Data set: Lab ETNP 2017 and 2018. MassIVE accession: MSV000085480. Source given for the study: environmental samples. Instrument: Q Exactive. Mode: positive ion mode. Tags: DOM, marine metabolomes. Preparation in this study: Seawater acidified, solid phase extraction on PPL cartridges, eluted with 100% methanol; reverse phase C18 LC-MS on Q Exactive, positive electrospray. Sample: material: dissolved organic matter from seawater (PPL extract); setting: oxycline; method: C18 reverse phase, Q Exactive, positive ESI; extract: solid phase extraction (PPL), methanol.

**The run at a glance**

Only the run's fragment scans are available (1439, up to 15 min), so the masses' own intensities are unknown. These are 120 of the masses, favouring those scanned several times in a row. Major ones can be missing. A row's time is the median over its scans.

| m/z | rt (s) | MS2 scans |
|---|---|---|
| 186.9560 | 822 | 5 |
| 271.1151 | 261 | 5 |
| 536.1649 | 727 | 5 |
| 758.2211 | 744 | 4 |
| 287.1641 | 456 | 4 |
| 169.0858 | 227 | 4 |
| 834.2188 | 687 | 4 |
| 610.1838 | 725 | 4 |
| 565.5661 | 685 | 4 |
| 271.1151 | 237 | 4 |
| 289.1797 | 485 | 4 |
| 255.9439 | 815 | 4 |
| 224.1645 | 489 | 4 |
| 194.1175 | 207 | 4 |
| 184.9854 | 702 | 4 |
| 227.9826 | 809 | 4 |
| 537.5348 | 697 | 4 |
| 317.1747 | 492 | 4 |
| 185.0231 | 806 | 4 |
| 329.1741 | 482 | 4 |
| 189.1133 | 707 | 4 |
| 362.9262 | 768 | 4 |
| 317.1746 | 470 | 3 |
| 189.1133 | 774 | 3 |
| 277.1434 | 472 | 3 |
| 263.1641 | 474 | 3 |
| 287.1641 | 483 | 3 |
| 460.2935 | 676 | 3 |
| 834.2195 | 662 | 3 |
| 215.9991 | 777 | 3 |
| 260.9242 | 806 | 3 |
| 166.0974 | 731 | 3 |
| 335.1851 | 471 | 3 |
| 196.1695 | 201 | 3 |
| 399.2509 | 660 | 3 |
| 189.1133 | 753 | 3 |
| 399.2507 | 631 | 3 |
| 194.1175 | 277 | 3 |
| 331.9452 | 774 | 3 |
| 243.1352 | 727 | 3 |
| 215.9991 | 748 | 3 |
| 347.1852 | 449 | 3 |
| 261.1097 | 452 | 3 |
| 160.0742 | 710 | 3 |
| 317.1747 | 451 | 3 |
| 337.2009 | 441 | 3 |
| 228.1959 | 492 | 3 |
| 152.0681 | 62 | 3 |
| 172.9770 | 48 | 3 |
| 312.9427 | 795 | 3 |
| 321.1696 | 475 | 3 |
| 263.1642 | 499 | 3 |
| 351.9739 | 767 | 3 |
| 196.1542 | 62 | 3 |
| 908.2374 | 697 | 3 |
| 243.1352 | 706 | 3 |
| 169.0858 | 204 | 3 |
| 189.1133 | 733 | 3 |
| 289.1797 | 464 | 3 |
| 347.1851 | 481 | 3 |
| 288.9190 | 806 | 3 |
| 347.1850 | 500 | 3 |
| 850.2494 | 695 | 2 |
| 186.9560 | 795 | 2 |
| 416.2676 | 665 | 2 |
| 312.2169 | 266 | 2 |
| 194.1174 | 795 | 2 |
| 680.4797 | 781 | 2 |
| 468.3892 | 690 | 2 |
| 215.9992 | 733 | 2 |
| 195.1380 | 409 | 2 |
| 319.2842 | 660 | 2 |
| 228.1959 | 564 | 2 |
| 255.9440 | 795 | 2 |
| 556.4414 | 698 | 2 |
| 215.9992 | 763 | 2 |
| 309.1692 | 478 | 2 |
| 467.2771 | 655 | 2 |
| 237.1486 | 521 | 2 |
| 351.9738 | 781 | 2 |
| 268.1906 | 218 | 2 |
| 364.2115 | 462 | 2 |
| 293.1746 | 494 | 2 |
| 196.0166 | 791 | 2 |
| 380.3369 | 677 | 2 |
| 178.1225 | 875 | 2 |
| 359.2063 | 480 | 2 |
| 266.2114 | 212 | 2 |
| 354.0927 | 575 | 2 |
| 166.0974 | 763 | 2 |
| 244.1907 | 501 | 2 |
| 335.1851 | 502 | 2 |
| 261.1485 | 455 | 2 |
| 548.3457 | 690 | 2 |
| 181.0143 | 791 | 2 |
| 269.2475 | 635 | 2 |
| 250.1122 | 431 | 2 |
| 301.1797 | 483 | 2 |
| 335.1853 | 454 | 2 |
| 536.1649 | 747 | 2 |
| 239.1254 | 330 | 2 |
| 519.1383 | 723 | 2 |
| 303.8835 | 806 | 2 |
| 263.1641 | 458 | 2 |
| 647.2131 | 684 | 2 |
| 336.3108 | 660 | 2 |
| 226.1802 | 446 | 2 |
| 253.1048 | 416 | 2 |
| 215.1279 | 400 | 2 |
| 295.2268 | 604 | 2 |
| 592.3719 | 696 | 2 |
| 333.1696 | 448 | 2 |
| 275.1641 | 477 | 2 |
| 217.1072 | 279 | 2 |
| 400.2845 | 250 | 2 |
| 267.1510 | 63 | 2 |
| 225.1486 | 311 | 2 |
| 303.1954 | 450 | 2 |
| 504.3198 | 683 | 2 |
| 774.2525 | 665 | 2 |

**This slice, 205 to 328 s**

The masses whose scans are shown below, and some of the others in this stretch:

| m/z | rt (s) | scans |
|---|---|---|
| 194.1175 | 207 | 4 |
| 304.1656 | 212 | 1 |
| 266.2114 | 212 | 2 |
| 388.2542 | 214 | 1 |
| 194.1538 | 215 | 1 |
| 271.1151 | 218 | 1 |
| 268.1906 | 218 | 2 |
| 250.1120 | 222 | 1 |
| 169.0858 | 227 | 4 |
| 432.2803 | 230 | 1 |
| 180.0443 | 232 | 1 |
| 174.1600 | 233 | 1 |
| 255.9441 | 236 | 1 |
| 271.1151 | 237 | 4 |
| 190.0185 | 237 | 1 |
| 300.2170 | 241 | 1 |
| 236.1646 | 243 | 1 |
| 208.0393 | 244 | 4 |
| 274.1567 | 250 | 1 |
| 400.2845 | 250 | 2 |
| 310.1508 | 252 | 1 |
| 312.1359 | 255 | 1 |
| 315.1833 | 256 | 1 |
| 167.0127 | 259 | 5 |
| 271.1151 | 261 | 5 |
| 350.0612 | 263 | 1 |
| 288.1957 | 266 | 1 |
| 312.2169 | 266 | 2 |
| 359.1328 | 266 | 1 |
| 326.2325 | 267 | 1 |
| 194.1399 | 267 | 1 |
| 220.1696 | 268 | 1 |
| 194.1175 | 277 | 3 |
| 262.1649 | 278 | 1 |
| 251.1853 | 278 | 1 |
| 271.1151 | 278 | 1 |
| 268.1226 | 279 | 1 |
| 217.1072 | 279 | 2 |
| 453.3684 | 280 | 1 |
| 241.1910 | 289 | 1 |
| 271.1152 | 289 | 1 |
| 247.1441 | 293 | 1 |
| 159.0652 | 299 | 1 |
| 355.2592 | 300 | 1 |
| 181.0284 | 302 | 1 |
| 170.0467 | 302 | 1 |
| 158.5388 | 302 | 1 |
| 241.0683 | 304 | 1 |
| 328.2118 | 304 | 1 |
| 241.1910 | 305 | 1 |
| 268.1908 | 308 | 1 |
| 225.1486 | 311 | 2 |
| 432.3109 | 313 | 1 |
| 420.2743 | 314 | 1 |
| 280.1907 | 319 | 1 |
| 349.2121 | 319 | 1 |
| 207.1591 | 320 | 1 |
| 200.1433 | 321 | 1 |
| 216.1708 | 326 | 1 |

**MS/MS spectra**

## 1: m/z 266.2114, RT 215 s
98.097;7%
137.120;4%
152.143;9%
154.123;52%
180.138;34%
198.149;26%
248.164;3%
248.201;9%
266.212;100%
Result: Ion formula C16H28NO2+; adduct and structure open. Estimated probability 0.99.
Annotated peaks:
  266.212: C16H28NO2+ (precursor)
  248.201: C16H26NO+ (H2O lost)
  198.149: C11H20NO2+ (C5H8 lost)
  180.138: C11H18NO+ (C5H10O lost)
  154.123: C9H16NO+
  152.143: C10H18N+
  98.097: C6H12N+

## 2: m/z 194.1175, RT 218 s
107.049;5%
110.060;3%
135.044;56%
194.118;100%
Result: Ion formula C11H16NO2+; adduct and structure open. Estimated probability 0.99.
Annotated peaks:
  194.118: C11H16NO2+ (precursor)
  135.044: C8H7O2+ (C3H9N lost)
  110.060: C6H8NO+ (C5H8O lost)
  107.049: C7H7O+ (C4H9NO lost)

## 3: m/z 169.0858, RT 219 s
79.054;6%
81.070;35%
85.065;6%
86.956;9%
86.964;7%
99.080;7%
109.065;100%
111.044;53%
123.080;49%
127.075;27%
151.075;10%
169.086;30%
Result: C9H13O3+; most likely C9H12O3 as [M+H]+. No structure assigned. Estimated probability 0.81.
Annotated peaks:
  169.086: C9H13O3+ (precursor)
  151.075: C9H11O2+ (H2O lost)
  127.075: C7H11O2+ (C2H2O lost)
  123.080: C8H11O+ (CH2O2 lost)
  111.044: C6H7O2+ (C3H6O lost)
  109.065: C7H9O+ (C2H4O2 lost)
  99.080: C6H11O+ (C3H2O2 lost)
  85.065: C5H9O+ (C4H4O2 lost)
  81.070: C6H9+ (C3H4O3 lost)
  79.054: C6H7+ (C3H6O3 lost)
Structure candidates for C9H12O3 [M+H]+, most likely first:
  27% 3-methyl-2-(3-oxobutyl)-2H-furan-5-one, CC(=O)CCC1OC(=O)C=C1C
  14% 3,5-dimethyl-5-(2-oxopropyl)furan-2-one, CC(=O)CC1(C)C=C(C)C(=O)O1
  5% CC(=O)CCC1=C(C)COC1=O (in silico)
  54% something else

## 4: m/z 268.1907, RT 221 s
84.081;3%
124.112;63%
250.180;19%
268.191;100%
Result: C15H26NO3+; most likely C15H25NO3 as [M+H]+. No structure assigned. Estimated probability 0.87.
Annotated peaks:
  268.191: C15H26NO3+ (precursor)
  250.180: C15H24NO2+ (H2O lost)
  124.112: C8H14N+
  84.081: C5H10N+

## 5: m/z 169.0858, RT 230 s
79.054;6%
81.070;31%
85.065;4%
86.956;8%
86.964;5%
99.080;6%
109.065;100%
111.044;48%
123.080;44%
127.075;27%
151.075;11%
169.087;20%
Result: Ion formula C9H13O3+; adduct and structure open. Estimated probability 1.00.
Annotated peaks:
  169.087: C9H13O3+ (precursor)
  151.075: C9H11O2+ (H2O lost)
  127.075: C7H11O2+ (C2H2O lost)
  123.080: C8H11O+ (CH2O2 lost)
  111.044: C6H7O2+ (C3H6O lost)
  109.065: C7H9O+ (C2H4O2 lost)
  99.080: C6H11O+ (C3H2O2 lost)
  85.065: C5H9O+ (C4H4O2 lost)
  81.070: C6H9+ (C3H4O3 lost)
  79.054: C6H7+ (C3H6O3 lost)
Structure candidates for C9H12O3 [M+H]+, most likely first:
  18% 3-methyl-2-(3-oxobutyl)-2H-furan-5-one, CC(=O)CCC1OC(=O)C=C1C
  4% Epoxyoxophorone, CC1(C)CC(=O)C2OC2(C)C1=O
  3% 2-(3-oxobutyl)cyclopentane-1,3-dione, CC(=O)CCC1C(=O)CCC1=O
  3% CC(=O)CCC1=C(C)COC1=O (in silico)
  72% something else

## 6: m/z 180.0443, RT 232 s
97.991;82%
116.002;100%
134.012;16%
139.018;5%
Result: Probably not a sample metabolite as such: calcium adduct ion, CaC6H10N3O+. Estimated probability 0.90.

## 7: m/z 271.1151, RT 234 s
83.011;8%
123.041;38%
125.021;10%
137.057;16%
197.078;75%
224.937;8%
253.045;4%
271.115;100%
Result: Ion formula probably C11H20NaO6+. Estimated probability 0.52.
Annotated peaks:
  271.115: C11H20NaO6+ (precursor)
  197.078: C8H14NaO4+ (C3H6O2 lost)
  137.057: C6H10NaO2+
  125.021: C4H6NaO3+
  123.041: C5H8NaO2+
  83.011: C2H4NaO2+

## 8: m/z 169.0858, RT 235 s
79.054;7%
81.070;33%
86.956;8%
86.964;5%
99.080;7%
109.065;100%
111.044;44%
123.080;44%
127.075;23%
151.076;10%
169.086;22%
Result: C9H13O3+; most likely C9H12O3 as [M+H]+. No structure assigned. Estimated probability 0.81.
Annotated peaks:
  169.086: C9H13O3+ (precursor)
  151.076: C9H11O2+ (H2O lost)
  127.075: C7H11O2+ (C2H2O lost)
  123.080: C8H11O+ (CH2O2 lost)
  111.044: C6H7O2+ (C3H6O lost)
  109.065: C7H9O+ (C2H4O2 lost)
  99.080: C6H11O+ (C3H2O2 lost)
  81.070: C6H9+ (C3H4O3 lost)
  79.054: C6H7+ (C3H6O3 lost)
Structure candidates for C9H12O3 [M+H]+, most likely first:
  27% 3-methyl-2-(3-oxobutyl)-2H-furan-5-one, CC(=O)CCC1OC(=O)C=C1C
  14% 3,5-dimethyl-5-(2-oxopropyl)furan-2-one, CC(=O)CC1(C)C=C(C)C(=O)O1
  5% CC(=O)CCC1=C(C)COC1=O (in silico)
  54% something else

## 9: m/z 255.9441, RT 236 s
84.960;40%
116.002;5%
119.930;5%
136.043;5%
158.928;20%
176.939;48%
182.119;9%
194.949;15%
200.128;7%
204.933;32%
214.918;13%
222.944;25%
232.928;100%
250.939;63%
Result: Likely inorganic or metal-containing ion. Estimated probability 0.80.

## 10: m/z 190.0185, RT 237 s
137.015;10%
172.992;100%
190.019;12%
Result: Ion formula C8H10Cl2N+; adduct and structure open. Estimated probability 0.99. Likely class: Benzene and substituted derivatives.
Annotated peaks:
  190.019: C8H10Cl2N+ (precursor)
  172.992: C8H7Cl2+ (NH3 lost)

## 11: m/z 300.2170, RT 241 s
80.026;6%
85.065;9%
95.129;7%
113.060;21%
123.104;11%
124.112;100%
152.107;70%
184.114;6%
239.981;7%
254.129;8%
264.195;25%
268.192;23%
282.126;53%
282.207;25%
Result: Precursor loses H2O to 282.207, CH4O to 268.192, 2 H2O to 264.195. Small ions: 152.107 C9H14NO+, 124.112 C8H14N+, 113.060 C6H9O2+, 85.065 C5H9O+.

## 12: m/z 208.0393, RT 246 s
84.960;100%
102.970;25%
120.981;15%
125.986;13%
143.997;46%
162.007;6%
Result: Probably not a sample metabolite as such: calcium adduct ion, CaC7H10N3O2+. Estimated probability 0.80.

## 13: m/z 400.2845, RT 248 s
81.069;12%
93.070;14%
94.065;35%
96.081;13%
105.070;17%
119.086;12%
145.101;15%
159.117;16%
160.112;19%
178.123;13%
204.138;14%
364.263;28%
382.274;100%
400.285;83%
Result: C25H38NO3+; most likely C25H37NO3 as [M+H]+. No structure assigned. Estimated probability 0.83.
Annotated peaks:
  400.285: C25H38NO3+ (precursor)
  382.274: C25H36NO2+ (H2O lost)
  364.263: C25H34NO+ (2 H2O lost)
  204.138: C13H18NO+
  178.123: C11H16NO+
  160.112: C11H14N+
  159.117: C12H15+
  145.101: C11H13+
  119.086: C9H11+
  105.070: C8H9+
  96.081: C6H10N+
  94.065: C6H8N+
  93.070: C7H9+
  81.069: C6H9+

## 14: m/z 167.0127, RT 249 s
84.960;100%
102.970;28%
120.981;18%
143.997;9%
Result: Likely inorganic or metal-containing ion. Estimated probability 0.80.

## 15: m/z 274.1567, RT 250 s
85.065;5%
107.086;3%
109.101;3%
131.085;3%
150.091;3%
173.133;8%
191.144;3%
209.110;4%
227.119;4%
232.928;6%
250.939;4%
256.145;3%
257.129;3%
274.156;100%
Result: Precursor loses H2O to 256.145. Small ions: 173.133 C13H17+, 150.091 C9H12NO+, 131.085 C10H11+, 109.101 C8H13+, 107.086 C8H11+, 85.065 C5H9O+.

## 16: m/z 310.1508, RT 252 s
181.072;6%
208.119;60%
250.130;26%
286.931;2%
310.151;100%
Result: Ion formula probably C13H20N5O4+. Estimated probability 0.60.
Annotated peaks:
  310.151: C13H20N5O4+ (precursor)
  250.130: C11H16N5O2+ (C2H4O2 lost)
  208.119: C9H14N5O+
  181.072: C7H9N4O2+

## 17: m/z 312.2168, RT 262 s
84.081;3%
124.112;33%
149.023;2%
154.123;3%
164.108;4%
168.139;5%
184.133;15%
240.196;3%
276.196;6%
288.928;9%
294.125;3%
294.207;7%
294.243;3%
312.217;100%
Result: Ion formula C17H30NO4+; adduct and structure open. Estimated probability 0.99.
Annotated peaks:
  312.217: C17H30NO4+ (precursor)
  294.207: C17H28NO3+ (H2O lost)
  276.196: C17H26NO2+ (2 H2O lost)
  240.196: C14H26NO2+ (C3H4O2 lost)
  184.133: C10H18NO2+
  168.139: C10H18NO+
  164.108: C10H14NO+
  154.123: C9H16NO+
  149.023: C8H5O3+
  124.112: C8H14N+
  84.081: C5H10N+

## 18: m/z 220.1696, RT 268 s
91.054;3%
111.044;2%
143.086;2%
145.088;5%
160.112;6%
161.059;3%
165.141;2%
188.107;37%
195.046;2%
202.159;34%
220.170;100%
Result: C14H22NO+; most likely C14H21NO as [M+H]+. No structure assigned. Estimated probability 0.86.
Annotated peaks:
  220.170: C14H22NO+ (precursor)
  202.159: C14H20N+ (H2O lost)
  160.112: C11H14N+ (C3H8O lost)
  145.088: C10H11N+•
  143.086: C11H11+
  91.054: C7H7+
Structure candidates for C14H21NO [M+H]+, most likely first:
  13% N-Ethylhexedrone, CCCCC(NCC)C(=O)c1ccccc1
  6% 1-(3-amino-5,6,7,8-tetrahydronaphthalen-2-yl)butan-1-ol, CCCC(O)c1cc2c(cc1N)CCCC2
  6% 4-Meap, CCCC(NCC)C(=O)c1ccc(C)cc1
  75% something else

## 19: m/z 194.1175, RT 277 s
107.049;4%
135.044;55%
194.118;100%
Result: Ion formula C11H16NO2+; adduct and structure open. Estimated probability 0.99.
Annotated peaks:
  194.118: C11H16NO2+ (precursor)
  135.044: C8H7O2+ (C3H9N lost)
  107.049: C7H7O+ (C4H9NO lost)

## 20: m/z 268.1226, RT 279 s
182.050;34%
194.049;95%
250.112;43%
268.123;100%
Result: C11H18N5OS+; most likely C11H17N5OS as [M+H]+. No structure assigned. Estimated probability 0.98.
Annotated peaks:
  268.123: C11H18N5OS+ (precursor)
  250.112: C11H16N5S+ (H2O lost)
  194.049: C7H8N5S+ (C4H10O lost)
  182.050: C6H8N5S+ (C5H10O lost)
Structure candidates for C11H17N5OS [M+H]+, most likely first:
  10% CSc1nc(NCCC(C)(C)O)c2[nH]cnc2n1 (in silico)
  90% something else

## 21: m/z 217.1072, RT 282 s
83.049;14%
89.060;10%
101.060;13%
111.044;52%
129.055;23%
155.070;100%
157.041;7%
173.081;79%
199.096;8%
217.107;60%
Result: Ion formula C10H17O5+; adduct and structure open. Estimated probability 0.99.
Annotated peaks:
  217.107: C10H17O5+ (precursor)
  199.096: C10H15O4+ (H2O lost)
  173.081: C8H13O4+ (C2H4O lost)
  155.070: C8H11O3+ (C2H6O2 lost)
  129.055: C6H9O3+ (C4H8O2 lost)
  111.044: C6H7O2+
  101.060: C5H9O2+
  89.060: C4H9O2+
  83.049: C5H7O+

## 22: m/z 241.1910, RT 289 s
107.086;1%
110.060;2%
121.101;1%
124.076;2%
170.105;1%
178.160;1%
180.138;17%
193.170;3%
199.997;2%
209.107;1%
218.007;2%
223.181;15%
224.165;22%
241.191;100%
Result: Ion formula C13H25N2O2+; adduct and structure open. Estimated probability 0.98.
Annotated peaks:
  241.191: C13H25N2O2+ (precursor)
  224.165: C13H22NO2+ (NH3 lost)
  223.181: C13H23N2O+ (H2O lost)
  193.170: C12H21N2+ (CH4O2 lost)
  180.138: C11H18NO+ (C2H7NO lost)
  178.160: C12H20N+ (CH5NO2 lost)
  124.076: C7H10NO+
  121.101: C9H13+
  110.060: C6H8NO+
  107.086: C8H11+

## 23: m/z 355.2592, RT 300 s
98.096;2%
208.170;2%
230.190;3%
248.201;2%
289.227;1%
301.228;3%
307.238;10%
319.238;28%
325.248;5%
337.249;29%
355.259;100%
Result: C19H35N2O4+; most likely C19H34N2O4 as [M+H]+. No structure assigned. Estimated probability 0.86.
Annotated peaks:
  355.259: C19H35N2O4+ (precursor)
  337.249: C19H33N2O3+ (H2O lost)
  325.248: C18H33N2O3+ (CH2O lost)
  319.238: C19H31N2O2+ (2 H2O lost)
  307.238: C18H31N2O2+ (CH4O2 lost)
  301.228: C19H29N2O+ (3 H2O lost)
  289.227: C18H29N2O+
  248.201: C16H26NO+
  230.190: C16H24N+
  208.170: C13H22NO+
  98.096: C6H12N+

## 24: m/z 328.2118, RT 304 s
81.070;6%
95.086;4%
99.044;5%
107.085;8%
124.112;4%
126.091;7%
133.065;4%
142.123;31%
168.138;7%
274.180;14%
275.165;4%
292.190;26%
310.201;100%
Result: Ion formula C17H30NO5+; adduct and structure open. Estimated probability 1.00.
Annotated peaks:
  310.201: C17H28NO4+ (H2O lost)
  292.190: C17H26NO3+ (2 H2O lost)
  275.165: C17H23O3+ (2 H2O + NH3 lost)
  274.180: C17H24NO2+ (3 H2O lost)
  168.138: C10H18NO+
  142.123: C8H16NO+
  133.065: C9H9O+
  126.091: C7H12NO+
  124.112: C8H14N+
  107.085: C8H11+
  99.044: C5H7O2+
  95.086: C7H11+
  81.070: C6H9+

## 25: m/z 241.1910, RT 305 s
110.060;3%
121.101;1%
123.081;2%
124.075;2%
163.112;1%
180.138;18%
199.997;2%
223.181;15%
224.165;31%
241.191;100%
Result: Ion formula C13H25N2O2+; adduct and structure open. Estimated probability 0.98.
Annotated peaks:
  241.191: C13H25N2O2+ (precursor)
  224.165: C13H22NO2+ (NH3 lost)
  223.181: C13H23N2O+ (H2O lost)
  180.138: C11H18NO+ (C2H7NO lost)
  163.112: C11H15O+
  124.075: C7H10NO+
  123.081: C8H11O+
  121.101: C9H13+
  110.060: C6H8NO+

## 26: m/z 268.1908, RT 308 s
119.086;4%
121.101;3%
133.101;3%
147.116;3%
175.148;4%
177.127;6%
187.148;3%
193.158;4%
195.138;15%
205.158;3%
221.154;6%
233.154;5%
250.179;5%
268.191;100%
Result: Ion formula C15H26NO3+; adduct and structure open. Estimated probability 1.00.
Annotated peaks:
  268.191: C15H26NO3+ (precursor)
  233.154: C15H21O2+ (H2O + NH3 lost)
  221.154: C14H21O2+ (CH5NO lost)
  205.158: C14H21O+ (CH5NO2 lost)
  195.138: C12H19O2+ (C3H7NO lost)
  193.158: C13H21O+ (C2H5NO2 lost)
  187.148: C14H19+
  177.127: C12H17O+ (C3H9NO2 lost)
  175.148: C13H19+ (C2H7NO3 lost)
  147.116: C11H15+
  133.101: C10H13+
  121.101: C9H13+
  119.086: C9H11+

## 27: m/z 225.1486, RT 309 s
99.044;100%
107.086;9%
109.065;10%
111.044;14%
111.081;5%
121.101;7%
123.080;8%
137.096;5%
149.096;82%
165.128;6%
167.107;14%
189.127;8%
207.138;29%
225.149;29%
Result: Ion formula C13H21O3+; adduct and structure open. Estimated probability 1.00.
Annotated peaks:
  225.149: C13H21O3+ (precursor)
  207.138: C13H19O2+ (H2O lost)
  189.127: C13H17O+ (2 H2O lost)
  167.107: C10H15O2+ (C3H6O lost)
  165.128: C11H17O+ (C2H4O2 lost)
  149.096: C10H13O+ (C3H8O2 lost)
  137.096: C9H13O+ (C4H8O2 lost)
  123.080: C8H11O+
  121.101: C9H13+
  111.081: C7H11O+
  111.044: C6H7O2+
  109.065: C7H9O+
  107.086: C8H11+
  99.044: C5H7O2+

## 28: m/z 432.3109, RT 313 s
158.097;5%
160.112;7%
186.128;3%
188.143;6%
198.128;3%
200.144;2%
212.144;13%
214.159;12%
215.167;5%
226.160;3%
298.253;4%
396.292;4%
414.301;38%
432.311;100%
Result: Ion formula C26H42NO4+; adduct and structure open. Estimated probability 0.99.
Annotated peaks:
  432.311: C26H42NO4+ (precursor)
  414.301: C26H40NO3+ (H2O lost)
  298.253: C21H32N+
  226.160: C16H20N+
  215.167: C15H21N+•
  214.159: C15H20N+
  212.144: C15H18N+
  200.144: C14H18N+
  198.128: C14H16N+
  188.143: C13H18N+
  186.128: C13H16N+
  160.112: C11H14N+
  158.097: C11H12N+

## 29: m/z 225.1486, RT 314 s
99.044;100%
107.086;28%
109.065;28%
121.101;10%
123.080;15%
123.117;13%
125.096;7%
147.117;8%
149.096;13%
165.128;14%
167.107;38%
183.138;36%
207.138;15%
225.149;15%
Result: Ion formula C13H21O3+; adduct and structure open. Estimated probability 1.00.
Annotated peaks:
  225.149: C13H21O3+ (precursor)
  207.138: C13H19O2+ (H2O lost)
  183.138: C11H19O2+ (C2H2O lost)
  167.107: C10H15O2+ (C3H6O lost)
  165.128: C11H17O+ (C2H4O2 lost)
  149.096: C10H13O+ (C3H8O2 lost)
  147.117: C11H15+ (C2H6O3 lost)
  125.096: C8H13O+
  123.117: C9H15+
  123.080: C8H11O+
  121.101: C9H13+
  109.065: C7H9O+
  107.086: C8H11+
  99.044: C5H7O2+

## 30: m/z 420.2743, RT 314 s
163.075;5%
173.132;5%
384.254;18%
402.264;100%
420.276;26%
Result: C24H38NO5+; most likely C24H37NO5 as [M+H]+. No structure assigned. Estimated probability 0.96.
Annotated peaks:
  420.276: C24H38NO5+ (precursor)
  402.264: C24H36NO4+ (H2O lost)
  384.254: C24H34NO3+ (2 H2O lost)
  173.132: C13H17+
  163.075: C10H11O2+

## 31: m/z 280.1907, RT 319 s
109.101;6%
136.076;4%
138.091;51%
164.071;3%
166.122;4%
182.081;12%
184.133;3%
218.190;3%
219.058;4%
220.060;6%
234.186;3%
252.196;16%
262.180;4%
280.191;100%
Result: Ion formula C16H26NO3+; adduct and structure open. Estimated probability 0.99.
Annotated peaks:
  280.191: C16H26NO3+ (precursor)
  262.180: C16H24NO2+ (H2O lost)
  252.196: C15H26NO2+ (CO lost)
  234.186: C15H24NO+ (CH2O2 lost)
  218.190: C15H24N+ (CH2O3 lost)
  184.133: C10H18NO2+ (C6H8O lost)
  182.081: C9H12NO3+ (C7H14 lost)
  166.122: C10H16NO+
  164.071: C9H10NO2+
  138.091: C8H12NO+
  136.076: C8H10NO+
  109.101: C8H13+

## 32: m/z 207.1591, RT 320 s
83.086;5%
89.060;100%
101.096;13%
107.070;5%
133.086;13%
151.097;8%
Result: [M+H]+ of C10H22O4: Triethylene glycol monobutyl ether, CCCCOCCOCCOCCO. Estimated probability 0.98.
Annotated peaks:
  151.097: C6H15O4+ from *OCCOCCOCCO
  133.086: C6H13O3+ from *CCOCCOCCO
  107.070: C4H11O3+ from *OCCOCCO
  101.096: C6H13O+ from *CCOCCCC
  89.060: C4H9O2+ from *CCOCCO
  83.086: C6H11+
Structure candidates for C10H22O4 [M+H]+, most likely first:
  98% Triethylene glycol monobutyl ether, CCCCOCCOCCOCCO
  2% something else

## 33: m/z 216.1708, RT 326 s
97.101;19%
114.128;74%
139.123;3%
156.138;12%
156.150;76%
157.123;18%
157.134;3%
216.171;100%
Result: C10H22N3O2+; most likely C10H21N3O2 as [M+H]+. No structure assigned. Estimated probability 0.99.
Annotated peaks:
  216.171: C10H22N3O2+ (precursor)
  157.134: C8H17N2O+ (C2H5NO lost)
  157.123: C9H17O2+ (CH5N3 lost)
  156.150: C8H18N3+ (C2H4O2 lost)
  156.138: C9H18NO+ (CH4N2O lost)
  139.123: C8H15N2+ (C2H7NO2 lost)
  114.128: C7H16N+
  97.101: C7H13+

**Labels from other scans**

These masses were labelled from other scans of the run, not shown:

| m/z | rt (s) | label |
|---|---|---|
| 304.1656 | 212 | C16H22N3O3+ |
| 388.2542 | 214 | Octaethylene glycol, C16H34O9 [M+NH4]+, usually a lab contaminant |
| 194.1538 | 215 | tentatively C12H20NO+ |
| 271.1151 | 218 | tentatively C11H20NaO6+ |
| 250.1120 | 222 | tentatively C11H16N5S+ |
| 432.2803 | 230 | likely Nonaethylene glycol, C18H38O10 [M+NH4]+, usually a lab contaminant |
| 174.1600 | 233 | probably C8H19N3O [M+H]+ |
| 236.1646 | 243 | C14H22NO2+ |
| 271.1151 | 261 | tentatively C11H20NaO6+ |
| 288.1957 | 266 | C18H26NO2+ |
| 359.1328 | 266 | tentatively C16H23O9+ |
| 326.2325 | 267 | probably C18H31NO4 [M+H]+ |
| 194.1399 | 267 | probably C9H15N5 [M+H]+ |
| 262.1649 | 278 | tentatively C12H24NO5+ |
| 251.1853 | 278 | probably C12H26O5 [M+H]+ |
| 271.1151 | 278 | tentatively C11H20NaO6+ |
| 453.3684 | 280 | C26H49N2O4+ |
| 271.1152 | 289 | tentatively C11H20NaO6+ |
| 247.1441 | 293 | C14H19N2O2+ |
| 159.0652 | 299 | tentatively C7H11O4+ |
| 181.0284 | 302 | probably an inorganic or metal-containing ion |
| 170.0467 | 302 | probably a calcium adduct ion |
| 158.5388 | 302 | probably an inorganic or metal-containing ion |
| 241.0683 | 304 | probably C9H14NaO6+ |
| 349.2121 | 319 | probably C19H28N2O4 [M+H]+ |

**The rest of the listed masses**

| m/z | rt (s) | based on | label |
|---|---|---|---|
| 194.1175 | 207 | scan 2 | C11H16NO2+ |
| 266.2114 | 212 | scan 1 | C16H28NO2+ |
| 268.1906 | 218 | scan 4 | probably C15H25NO3 [M+H]+ |
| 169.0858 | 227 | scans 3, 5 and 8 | probably C9H12O3 [M+H]+ |
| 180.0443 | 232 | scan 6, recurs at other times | probably a calcium adduct ion (perhaps background, or a peak's tail) |
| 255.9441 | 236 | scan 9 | probably an inorganic or metal-containing ion |
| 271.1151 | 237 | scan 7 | tentatively C11H20NaO6+ |
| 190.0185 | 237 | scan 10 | C8H10Cl2N+ |
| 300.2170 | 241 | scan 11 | not assigned |
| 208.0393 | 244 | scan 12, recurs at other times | probably a calcium adduct ion (perhaps background, or a peak's tail) |
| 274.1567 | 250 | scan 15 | not assigned |
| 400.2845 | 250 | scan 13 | probably C25H37NO3 [M+H]+ |
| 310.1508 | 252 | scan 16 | tentatively C13H20N5O4+ |
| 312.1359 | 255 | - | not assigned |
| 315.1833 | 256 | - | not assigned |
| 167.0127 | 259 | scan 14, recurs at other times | probably an inorganic or metal-containing ion (perhaps background, or a peak's tail) |
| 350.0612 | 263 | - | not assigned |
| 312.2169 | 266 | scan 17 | C17H30NO4+ |
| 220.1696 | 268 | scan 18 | probably C14H21NO [M+H]+ |
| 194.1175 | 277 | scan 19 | C11H16NO2+ |
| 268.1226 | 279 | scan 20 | probably C11H17N5OS [M+H]+ |
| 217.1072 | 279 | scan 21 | C10H17O5+ |
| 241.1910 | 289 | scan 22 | C13H25N2O2+ |
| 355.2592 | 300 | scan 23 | probably C19H34N2O4 [M+H]+ |
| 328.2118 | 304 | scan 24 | C17H30NO5+ |
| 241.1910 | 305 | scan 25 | C13H25N2O2+ |
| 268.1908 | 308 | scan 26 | C15H26NO3+ |
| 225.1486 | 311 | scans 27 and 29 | C13H21O3+ |
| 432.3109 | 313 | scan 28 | C26H42NO4+ |
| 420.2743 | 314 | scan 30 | probably C24H37NO5 [M+H]+ |
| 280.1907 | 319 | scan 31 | C16H26NO3+ |
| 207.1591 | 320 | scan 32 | Triethylene glycol monobutyl ether, C10H22O4 [M+H]+, usually a lab contaminant |
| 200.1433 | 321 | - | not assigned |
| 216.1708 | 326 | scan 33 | probably C10H21N3O2 [M+H]+ |